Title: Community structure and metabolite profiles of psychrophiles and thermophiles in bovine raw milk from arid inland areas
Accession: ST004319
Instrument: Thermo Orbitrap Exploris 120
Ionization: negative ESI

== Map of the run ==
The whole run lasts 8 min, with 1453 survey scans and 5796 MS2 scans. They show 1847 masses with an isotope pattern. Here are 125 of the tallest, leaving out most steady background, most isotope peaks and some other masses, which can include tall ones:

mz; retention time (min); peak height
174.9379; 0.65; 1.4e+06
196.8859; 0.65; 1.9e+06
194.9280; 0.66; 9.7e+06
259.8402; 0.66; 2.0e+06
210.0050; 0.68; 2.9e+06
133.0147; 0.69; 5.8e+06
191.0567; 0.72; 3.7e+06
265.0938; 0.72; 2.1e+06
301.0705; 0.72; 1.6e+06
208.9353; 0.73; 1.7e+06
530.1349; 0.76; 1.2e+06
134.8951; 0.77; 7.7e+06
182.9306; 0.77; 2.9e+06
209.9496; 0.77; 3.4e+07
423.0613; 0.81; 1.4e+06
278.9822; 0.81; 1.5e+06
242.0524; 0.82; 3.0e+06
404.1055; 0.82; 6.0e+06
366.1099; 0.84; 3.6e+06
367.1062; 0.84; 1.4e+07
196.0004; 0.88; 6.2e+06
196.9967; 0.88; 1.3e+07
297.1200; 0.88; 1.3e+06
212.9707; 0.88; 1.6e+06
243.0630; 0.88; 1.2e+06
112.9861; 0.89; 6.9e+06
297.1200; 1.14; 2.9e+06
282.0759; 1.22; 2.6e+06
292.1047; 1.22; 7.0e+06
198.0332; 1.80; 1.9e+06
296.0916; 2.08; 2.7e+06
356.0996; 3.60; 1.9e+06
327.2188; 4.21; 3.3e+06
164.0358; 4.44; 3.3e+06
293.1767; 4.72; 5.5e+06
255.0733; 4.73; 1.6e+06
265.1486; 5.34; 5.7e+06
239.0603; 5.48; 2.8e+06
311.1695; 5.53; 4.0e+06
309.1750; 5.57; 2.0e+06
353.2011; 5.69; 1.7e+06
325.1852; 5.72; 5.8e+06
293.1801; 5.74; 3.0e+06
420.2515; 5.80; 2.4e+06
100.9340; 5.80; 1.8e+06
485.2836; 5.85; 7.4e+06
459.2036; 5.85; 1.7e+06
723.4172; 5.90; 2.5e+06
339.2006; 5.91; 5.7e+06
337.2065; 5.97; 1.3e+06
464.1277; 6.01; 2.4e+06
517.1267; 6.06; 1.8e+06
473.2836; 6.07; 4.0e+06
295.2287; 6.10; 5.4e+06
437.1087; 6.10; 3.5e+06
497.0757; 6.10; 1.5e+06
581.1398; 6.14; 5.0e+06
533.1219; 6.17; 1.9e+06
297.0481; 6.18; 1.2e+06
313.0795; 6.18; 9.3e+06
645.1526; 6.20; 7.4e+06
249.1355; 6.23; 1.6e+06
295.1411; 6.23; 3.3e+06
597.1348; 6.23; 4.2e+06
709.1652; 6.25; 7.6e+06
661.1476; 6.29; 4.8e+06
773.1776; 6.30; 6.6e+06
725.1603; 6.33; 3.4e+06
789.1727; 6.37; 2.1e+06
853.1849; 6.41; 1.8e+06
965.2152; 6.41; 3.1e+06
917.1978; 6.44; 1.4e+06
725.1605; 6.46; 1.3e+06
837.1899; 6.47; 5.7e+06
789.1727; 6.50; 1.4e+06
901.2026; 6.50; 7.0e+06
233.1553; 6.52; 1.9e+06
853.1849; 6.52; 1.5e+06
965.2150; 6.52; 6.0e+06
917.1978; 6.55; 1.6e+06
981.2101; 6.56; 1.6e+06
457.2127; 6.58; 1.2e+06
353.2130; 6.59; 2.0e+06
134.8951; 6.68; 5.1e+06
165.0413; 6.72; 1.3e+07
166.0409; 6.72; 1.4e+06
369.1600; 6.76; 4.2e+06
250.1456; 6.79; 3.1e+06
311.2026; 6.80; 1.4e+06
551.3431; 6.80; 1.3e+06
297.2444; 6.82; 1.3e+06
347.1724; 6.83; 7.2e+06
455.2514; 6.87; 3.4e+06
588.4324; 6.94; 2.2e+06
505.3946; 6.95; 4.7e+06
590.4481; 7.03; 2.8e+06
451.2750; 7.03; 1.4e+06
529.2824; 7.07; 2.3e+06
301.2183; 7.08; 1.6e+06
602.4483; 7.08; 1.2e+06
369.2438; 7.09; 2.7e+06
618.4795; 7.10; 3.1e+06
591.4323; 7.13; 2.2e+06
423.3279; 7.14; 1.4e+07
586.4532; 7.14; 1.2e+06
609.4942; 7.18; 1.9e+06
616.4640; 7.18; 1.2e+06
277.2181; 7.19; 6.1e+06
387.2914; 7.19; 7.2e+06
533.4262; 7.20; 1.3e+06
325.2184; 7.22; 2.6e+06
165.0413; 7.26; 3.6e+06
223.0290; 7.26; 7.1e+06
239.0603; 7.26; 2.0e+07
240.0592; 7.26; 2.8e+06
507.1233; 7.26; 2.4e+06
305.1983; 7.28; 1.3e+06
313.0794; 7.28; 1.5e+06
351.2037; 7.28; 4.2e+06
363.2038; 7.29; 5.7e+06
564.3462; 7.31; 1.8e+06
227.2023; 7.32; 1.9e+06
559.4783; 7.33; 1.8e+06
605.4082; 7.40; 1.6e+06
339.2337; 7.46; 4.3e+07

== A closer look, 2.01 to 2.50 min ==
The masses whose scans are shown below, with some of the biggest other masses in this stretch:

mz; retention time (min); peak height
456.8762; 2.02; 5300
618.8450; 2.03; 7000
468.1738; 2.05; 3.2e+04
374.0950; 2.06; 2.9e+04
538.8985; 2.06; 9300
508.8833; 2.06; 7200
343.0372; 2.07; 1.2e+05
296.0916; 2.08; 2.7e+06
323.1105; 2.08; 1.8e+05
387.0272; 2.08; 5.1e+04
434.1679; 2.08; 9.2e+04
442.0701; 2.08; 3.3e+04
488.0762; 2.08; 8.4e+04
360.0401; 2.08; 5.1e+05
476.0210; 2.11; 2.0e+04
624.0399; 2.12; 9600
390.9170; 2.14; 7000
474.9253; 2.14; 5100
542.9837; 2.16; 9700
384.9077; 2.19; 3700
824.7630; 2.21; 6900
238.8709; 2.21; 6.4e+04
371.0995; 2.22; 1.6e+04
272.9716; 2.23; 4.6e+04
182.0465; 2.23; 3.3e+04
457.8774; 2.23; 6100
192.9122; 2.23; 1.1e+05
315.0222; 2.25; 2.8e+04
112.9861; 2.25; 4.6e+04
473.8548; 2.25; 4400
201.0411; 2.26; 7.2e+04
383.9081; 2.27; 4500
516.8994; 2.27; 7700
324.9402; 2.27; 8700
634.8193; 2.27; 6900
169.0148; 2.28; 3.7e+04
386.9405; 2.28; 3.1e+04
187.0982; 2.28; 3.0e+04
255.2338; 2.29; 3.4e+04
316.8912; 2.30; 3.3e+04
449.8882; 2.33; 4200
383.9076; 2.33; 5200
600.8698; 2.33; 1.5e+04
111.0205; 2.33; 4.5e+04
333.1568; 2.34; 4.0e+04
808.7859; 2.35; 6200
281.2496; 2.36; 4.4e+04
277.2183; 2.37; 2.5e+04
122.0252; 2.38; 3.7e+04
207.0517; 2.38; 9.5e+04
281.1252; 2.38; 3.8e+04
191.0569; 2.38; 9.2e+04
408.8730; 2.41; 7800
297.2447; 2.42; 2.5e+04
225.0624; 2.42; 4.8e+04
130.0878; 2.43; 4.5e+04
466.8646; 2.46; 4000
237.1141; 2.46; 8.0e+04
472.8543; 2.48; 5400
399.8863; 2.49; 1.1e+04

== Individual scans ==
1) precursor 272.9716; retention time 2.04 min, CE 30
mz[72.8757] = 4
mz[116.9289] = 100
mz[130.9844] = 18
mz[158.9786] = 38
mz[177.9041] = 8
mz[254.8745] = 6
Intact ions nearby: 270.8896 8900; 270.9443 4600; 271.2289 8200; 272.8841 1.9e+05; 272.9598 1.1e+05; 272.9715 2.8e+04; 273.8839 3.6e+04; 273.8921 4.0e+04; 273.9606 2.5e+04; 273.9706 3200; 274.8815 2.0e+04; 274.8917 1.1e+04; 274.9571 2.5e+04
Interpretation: Likely inorganic or metal-containing ion. Estimated probability 0.80. The spectrum may be mixed.

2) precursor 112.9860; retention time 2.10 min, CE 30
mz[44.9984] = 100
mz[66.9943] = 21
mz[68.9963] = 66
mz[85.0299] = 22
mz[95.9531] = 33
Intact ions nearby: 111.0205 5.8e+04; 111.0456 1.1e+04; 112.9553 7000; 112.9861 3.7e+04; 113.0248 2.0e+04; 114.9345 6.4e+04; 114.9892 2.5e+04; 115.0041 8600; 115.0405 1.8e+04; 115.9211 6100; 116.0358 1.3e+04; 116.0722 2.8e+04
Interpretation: Ion formula C2F3O2-; adduct and structure open. Some main peaks are unassigned, so the spectrum may be mixed.

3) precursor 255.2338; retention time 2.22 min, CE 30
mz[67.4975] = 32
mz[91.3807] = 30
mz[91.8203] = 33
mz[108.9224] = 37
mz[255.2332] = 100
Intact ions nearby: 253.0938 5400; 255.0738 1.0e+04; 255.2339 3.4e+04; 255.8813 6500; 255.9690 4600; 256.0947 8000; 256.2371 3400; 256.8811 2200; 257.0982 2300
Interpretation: Ion formula probably C16H31O2-. This scan alone may not settle the call. Some main peaks are unassigned, so the spectrum may be mixed.

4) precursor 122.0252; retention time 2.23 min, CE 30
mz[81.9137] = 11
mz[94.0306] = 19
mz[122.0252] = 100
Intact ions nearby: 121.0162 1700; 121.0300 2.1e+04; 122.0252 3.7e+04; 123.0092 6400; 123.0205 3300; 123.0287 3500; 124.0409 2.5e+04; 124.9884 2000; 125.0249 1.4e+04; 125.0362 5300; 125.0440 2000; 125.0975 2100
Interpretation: C6H4NO2-; most likely C6H5NO2 as [M-H]-. No structure assigned. This scan alone may not settle the call. Estimated probability 0.79.
Candidates for C6H5NO2 [M-H]-, with the chance of each: 5-iminocyclohex-3-ene-1,2-dione, N=C1C=CC(=O)C(=O)C1: 14% | 5-hydroxypyridine-2-carbaldehyde, O=Cc1ccc(O)cn1: 3% | not listed: 83%
Fragment ions: 94.0306 C5H4NO- loss of CO | 122.0252 precursor

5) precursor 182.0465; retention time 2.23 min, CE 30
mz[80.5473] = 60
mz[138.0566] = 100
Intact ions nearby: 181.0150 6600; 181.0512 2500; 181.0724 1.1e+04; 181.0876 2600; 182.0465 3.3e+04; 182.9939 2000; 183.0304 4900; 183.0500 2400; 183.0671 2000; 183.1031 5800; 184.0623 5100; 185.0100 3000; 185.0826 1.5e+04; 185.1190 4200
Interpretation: C8H8NO4-; most likely C8H9NO4 as [M-H]-. No structure assigned. This scan alone may not settle the call. Estimated probability 0.86.
Fragment ions: 138.0566 C7H8NO2- loss of CO2

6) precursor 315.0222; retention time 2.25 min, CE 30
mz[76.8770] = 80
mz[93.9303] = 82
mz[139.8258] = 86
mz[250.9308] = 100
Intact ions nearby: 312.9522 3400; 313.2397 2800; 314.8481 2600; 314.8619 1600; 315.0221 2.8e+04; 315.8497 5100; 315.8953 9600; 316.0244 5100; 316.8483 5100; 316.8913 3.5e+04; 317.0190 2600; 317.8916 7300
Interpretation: Likely inorganic or metal-containing ion. Estimated probability 0.65.

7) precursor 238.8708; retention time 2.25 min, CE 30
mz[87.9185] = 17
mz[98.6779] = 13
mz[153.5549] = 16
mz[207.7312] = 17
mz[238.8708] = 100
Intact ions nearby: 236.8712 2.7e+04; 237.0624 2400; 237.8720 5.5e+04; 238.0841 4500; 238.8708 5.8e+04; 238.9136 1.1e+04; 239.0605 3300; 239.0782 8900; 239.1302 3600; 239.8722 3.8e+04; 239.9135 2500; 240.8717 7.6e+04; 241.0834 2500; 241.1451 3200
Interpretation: Likely inorganic or metal-containing ion. This scan alone may not settle the call. Estimated probability 0.78.

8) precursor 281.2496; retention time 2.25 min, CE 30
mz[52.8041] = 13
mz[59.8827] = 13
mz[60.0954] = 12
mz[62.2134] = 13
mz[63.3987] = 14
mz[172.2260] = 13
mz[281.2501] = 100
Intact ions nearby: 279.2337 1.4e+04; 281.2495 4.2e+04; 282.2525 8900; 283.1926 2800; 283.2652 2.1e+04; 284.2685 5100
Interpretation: Ion formula C18H33O2-; adduct and structure open. This scan alone may not settle the call.

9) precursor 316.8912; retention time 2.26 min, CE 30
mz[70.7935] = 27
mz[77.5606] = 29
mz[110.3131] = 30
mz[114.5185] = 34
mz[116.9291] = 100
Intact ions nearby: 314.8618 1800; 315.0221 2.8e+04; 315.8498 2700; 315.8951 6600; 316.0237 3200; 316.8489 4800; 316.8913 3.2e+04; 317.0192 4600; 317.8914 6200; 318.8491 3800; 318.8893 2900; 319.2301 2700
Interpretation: Likely inorganic or metal-containing ion. This scan alone may not settle the call. Estimated probability 0.78.

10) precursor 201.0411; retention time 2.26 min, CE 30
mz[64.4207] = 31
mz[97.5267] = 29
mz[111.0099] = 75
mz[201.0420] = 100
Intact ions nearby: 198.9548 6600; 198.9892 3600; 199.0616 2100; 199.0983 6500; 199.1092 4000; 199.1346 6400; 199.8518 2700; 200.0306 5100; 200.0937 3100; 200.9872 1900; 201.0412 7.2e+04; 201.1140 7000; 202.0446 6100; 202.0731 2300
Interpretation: Ion formula C8H9O6-; adduct and structure open. This scan alone may not settle the call. Estimated probability 0.97.
Candidates for C8H10O6 [M-H]-, with the chance of each: 3-ethoxycarbonylpent-2-enedioic acid, CCOC(=O)C(=CC(=O)O)CC(=O)O: 12% | Ethyl aconitate, CCOC(=O)C=C(CC(=O)O)C(=O)O: 6% | C=C(CC(=O)OC1OC1CO)C(=O)O: 4% | not listed: 78%
Fragment ions: 111.0099 C5H3O3- loss of C3H6O3 | 201.0420 precursor

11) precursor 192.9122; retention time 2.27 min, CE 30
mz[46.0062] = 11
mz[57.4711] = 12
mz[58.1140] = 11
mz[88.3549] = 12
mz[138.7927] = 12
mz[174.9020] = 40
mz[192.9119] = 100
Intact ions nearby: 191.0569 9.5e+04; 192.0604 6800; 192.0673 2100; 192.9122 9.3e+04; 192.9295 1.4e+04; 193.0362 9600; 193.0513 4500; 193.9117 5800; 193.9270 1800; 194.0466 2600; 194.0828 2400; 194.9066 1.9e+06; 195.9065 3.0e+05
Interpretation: Likely inorganic or metal-containing ion. This scan alone may not settle the call. Estimated probability 0.78.

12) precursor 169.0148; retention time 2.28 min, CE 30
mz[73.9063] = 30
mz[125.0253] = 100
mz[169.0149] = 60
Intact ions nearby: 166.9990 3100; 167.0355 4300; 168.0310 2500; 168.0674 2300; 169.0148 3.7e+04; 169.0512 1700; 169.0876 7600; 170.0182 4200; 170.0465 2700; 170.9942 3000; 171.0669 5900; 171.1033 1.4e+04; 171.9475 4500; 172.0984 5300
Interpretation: Ion formula C7H5O5-; adduct and structure open. This scan alone may not settle the call. Estimated probability 0.98.
Fragment ions: 125.0253 C6H5O3- loss of CO2 | 169.0149 precursor

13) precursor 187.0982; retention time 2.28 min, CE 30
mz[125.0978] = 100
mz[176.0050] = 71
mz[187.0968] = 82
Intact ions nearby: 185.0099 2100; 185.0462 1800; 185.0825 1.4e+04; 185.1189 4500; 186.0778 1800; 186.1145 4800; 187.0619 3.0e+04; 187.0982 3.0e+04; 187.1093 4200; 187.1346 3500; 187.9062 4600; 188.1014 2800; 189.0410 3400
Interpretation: C9H15O4-; most likely C9H16O4 as [M-H]-. No structure assigned. This scan alone may not settle the call. Estimated probability 0.73. The spectrum may be mixed.
Candidates for C9H16O4 [M-H]-, with the chance of each: Azelaic acid, O=C(O)CCCCCCCC(=O)O: 37% | not listed: 63%
Fragment ions: 125.0978 C8H13O- loss of CH2O3 | 187.0968 precursor

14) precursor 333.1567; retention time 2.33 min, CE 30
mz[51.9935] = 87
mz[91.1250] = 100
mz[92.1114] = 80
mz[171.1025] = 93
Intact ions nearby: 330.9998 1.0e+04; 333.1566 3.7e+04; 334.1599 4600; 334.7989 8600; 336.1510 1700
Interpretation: Ion formula probably C15H25O8-. Some main peaks are unassigned, so the spectrum may be mixed.

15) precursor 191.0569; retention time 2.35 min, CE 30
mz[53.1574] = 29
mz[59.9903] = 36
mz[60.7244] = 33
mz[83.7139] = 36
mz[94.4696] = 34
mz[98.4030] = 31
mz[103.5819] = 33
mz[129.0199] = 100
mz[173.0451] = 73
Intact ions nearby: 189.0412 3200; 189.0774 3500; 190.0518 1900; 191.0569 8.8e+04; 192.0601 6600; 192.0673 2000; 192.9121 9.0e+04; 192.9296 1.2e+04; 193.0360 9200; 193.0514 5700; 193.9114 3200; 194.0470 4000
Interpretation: Ion formula C7H11O6-; adduct and structure open. Some main peaks are unassigned, so the spectrum may be mixed.

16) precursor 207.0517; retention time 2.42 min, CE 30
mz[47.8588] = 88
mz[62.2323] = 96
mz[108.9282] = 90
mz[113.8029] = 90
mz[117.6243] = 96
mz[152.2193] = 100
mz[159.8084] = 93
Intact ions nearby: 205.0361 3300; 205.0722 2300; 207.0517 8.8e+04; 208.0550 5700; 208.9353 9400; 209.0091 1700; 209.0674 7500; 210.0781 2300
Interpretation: Ion formula C7H11O7-; adduct and structure open. This scan alone may not settle the call. Some main peaks are unassigned, so the spectrum may be mixed.

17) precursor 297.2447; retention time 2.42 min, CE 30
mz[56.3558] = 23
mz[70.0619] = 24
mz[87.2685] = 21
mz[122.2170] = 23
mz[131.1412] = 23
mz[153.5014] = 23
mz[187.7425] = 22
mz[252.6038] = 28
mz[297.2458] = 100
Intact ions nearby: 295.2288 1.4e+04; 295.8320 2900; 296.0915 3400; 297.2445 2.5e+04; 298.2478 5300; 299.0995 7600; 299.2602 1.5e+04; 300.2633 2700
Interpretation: Ion formula probably C18H33O3-. This scan alone may not settle the call. Some main peaks are unassigned, so the spectrum may be mixed.

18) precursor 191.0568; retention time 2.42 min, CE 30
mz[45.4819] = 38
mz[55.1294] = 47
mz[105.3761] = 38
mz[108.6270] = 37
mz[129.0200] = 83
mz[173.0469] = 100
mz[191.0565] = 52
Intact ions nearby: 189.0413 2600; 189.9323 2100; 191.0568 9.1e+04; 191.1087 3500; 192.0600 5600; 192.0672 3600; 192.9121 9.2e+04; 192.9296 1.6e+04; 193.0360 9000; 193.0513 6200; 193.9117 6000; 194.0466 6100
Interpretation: Ion formula C7H11O6-; adduct and structure open. This scan alone may not settle the call. Estimated probability 0.98.
Fragment ions: 129.0200 C5H5O4- loss of C2H6O2 | 173.0469 C7H9O5- loss of H2O | 191.0565 precursor

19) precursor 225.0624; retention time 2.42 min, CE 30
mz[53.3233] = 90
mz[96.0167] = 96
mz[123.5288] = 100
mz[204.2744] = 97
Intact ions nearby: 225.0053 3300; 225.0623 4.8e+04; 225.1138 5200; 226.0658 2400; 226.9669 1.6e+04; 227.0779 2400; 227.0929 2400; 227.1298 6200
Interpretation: Ion formula C7H13O8-; adduct and structure open. This scan alone may not settle the call. Some main peaks are unassigned, so the spectrum may be mixed.

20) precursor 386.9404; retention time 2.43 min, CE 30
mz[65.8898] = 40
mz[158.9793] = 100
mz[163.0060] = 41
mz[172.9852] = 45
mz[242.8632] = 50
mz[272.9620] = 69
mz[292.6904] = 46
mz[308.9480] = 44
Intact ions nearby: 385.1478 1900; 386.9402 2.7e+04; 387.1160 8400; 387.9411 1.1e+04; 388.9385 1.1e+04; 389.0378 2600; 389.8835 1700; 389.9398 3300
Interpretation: Likely inorganic or metal-containing ion. Estimated probability 0.65.

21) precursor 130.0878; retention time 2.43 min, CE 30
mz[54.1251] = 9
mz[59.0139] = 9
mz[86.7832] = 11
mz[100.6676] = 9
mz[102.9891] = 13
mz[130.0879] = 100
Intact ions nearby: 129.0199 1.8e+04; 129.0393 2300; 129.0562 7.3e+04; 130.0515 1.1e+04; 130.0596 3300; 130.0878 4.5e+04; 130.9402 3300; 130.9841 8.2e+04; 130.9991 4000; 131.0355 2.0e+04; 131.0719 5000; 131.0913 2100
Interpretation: Ion formula C6H12NO2-; adduct and structure open. This scan alone may not settle the call.

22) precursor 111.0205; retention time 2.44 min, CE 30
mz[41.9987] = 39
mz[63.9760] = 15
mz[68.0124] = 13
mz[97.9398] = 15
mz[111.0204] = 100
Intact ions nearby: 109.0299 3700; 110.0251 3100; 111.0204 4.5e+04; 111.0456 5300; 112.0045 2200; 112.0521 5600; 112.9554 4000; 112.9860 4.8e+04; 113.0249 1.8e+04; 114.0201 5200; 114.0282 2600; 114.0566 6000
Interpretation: Ion formula C4H3N2O2-; adduct and structure open.

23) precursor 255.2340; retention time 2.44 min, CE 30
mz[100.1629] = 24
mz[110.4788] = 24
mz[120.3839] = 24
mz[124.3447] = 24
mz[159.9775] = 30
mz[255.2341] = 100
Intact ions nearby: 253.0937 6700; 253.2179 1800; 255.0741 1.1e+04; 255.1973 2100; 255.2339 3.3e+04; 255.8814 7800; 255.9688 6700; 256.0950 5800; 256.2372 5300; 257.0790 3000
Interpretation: Ion formula probably C16H31O2-. This scan alone may not settle the call. Some main peaks are unassigned, so the spectrum may be mixed.

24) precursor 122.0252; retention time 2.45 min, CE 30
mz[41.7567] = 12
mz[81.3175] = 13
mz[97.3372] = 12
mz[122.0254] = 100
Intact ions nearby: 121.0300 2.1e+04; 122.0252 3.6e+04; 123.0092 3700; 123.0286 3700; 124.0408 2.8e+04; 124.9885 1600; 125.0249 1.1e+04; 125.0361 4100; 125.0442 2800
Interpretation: Ion formula C6H4NO2-; adduct and structure open. This scan alone may not settle the call.

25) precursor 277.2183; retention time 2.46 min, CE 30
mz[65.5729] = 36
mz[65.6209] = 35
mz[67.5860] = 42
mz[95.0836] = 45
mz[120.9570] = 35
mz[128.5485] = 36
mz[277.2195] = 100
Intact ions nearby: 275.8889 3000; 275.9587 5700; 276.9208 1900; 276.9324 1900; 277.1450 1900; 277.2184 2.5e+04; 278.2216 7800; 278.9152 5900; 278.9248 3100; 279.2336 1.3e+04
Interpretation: Ion formula probably C18H29O2-. This scan alone may not settle the call. Some main peaks are unassigned, so the spectrum may be mixed.

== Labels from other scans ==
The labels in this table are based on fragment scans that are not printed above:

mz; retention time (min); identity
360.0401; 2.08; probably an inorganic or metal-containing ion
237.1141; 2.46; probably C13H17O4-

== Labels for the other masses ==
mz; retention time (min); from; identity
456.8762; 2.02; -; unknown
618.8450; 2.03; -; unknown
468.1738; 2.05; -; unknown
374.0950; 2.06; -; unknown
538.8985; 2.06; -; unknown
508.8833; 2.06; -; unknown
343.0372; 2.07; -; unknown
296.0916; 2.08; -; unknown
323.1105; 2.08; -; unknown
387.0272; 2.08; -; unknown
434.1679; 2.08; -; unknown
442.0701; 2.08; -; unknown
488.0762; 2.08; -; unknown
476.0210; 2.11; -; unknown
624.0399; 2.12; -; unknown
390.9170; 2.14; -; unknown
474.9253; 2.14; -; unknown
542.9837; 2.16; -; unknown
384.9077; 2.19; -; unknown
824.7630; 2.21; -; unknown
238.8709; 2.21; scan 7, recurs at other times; probably an inorganic or metal-containing ion (perhaps background, or a peak's tail)
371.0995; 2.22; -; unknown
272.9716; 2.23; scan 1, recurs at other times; probably an inorganic or metal-containing ion (perhaps background, or a peak's tail)
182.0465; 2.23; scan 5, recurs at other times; probably C8H9NO4 [M-H]- (perhaps background, or a peak's tail)
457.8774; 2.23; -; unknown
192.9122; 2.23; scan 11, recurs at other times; probably an inorganic or metal-containing ion (perhaps background, or a peak's tail)
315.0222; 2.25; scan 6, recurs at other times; probably an inorganic or metal-containing ion (perhaps background, or a peak's tail)
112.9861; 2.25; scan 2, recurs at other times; probably C2F3O2- (the spectrum may be mixed) (perhaps background, or a peak's tail)
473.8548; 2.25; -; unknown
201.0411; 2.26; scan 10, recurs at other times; probably C8H9O6- (perhaps background, or a peak's tail)
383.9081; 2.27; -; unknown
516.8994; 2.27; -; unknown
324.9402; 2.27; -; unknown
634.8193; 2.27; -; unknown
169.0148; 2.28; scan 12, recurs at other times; probably C7H5O5- (perhaps background, or a peak's tail)
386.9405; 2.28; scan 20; probably an inorganic or metal-containing ion
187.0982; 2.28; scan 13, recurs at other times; probably C9H16O4 [M-H]- (the spectrum may be mixed) (perhaps background, or a peak's tail)
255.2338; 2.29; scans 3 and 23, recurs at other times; tentatively C16H31O2- (the spectrum may be mixed) (perhaps background, or a peak's tail)
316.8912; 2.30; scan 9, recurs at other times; probably an inorganic or metal-containing ion (perhaps background, or a peak's tail)
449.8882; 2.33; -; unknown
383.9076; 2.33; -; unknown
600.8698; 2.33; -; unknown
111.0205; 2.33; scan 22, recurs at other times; probably C4H3N2O2- (perhaps background, or a peak's tail)
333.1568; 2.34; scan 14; tentatively C15H25O8- (the spectrum may be mixed)
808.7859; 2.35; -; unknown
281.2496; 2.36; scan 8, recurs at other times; probably C18H33O2- (perhaps background, or a peak's tail)
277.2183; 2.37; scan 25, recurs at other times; tentatively C18H29O2- (the spectrum may be mixed) (perhaps background, or a peak's tail)
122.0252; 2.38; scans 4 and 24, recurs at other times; probably C6H5NO2 [M-H]- (perhaps background, or a peak's tail)
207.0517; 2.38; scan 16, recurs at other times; probably C7H11O7- (the spectrum may be mixed) (perhaps background, or a peak's tail)
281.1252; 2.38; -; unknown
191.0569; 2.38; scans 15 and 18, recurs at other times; probably C7H11O6- (the spectrum may be mixed) (perhaps background, or a peak's tail)
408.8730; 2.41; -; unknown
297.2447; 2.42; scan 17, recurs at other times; tentatively C18H33O3- (the spectrum may be mixed) (perhaps background, or a peak's tail)
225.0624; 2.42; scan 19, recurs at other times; probably C7H13O8- (the spectrum may be mixed) (perhaps background, or a peak's tail)
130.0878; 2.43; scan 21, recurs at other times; probably C6H12NO2- (perhaps background, or a peak's tail)
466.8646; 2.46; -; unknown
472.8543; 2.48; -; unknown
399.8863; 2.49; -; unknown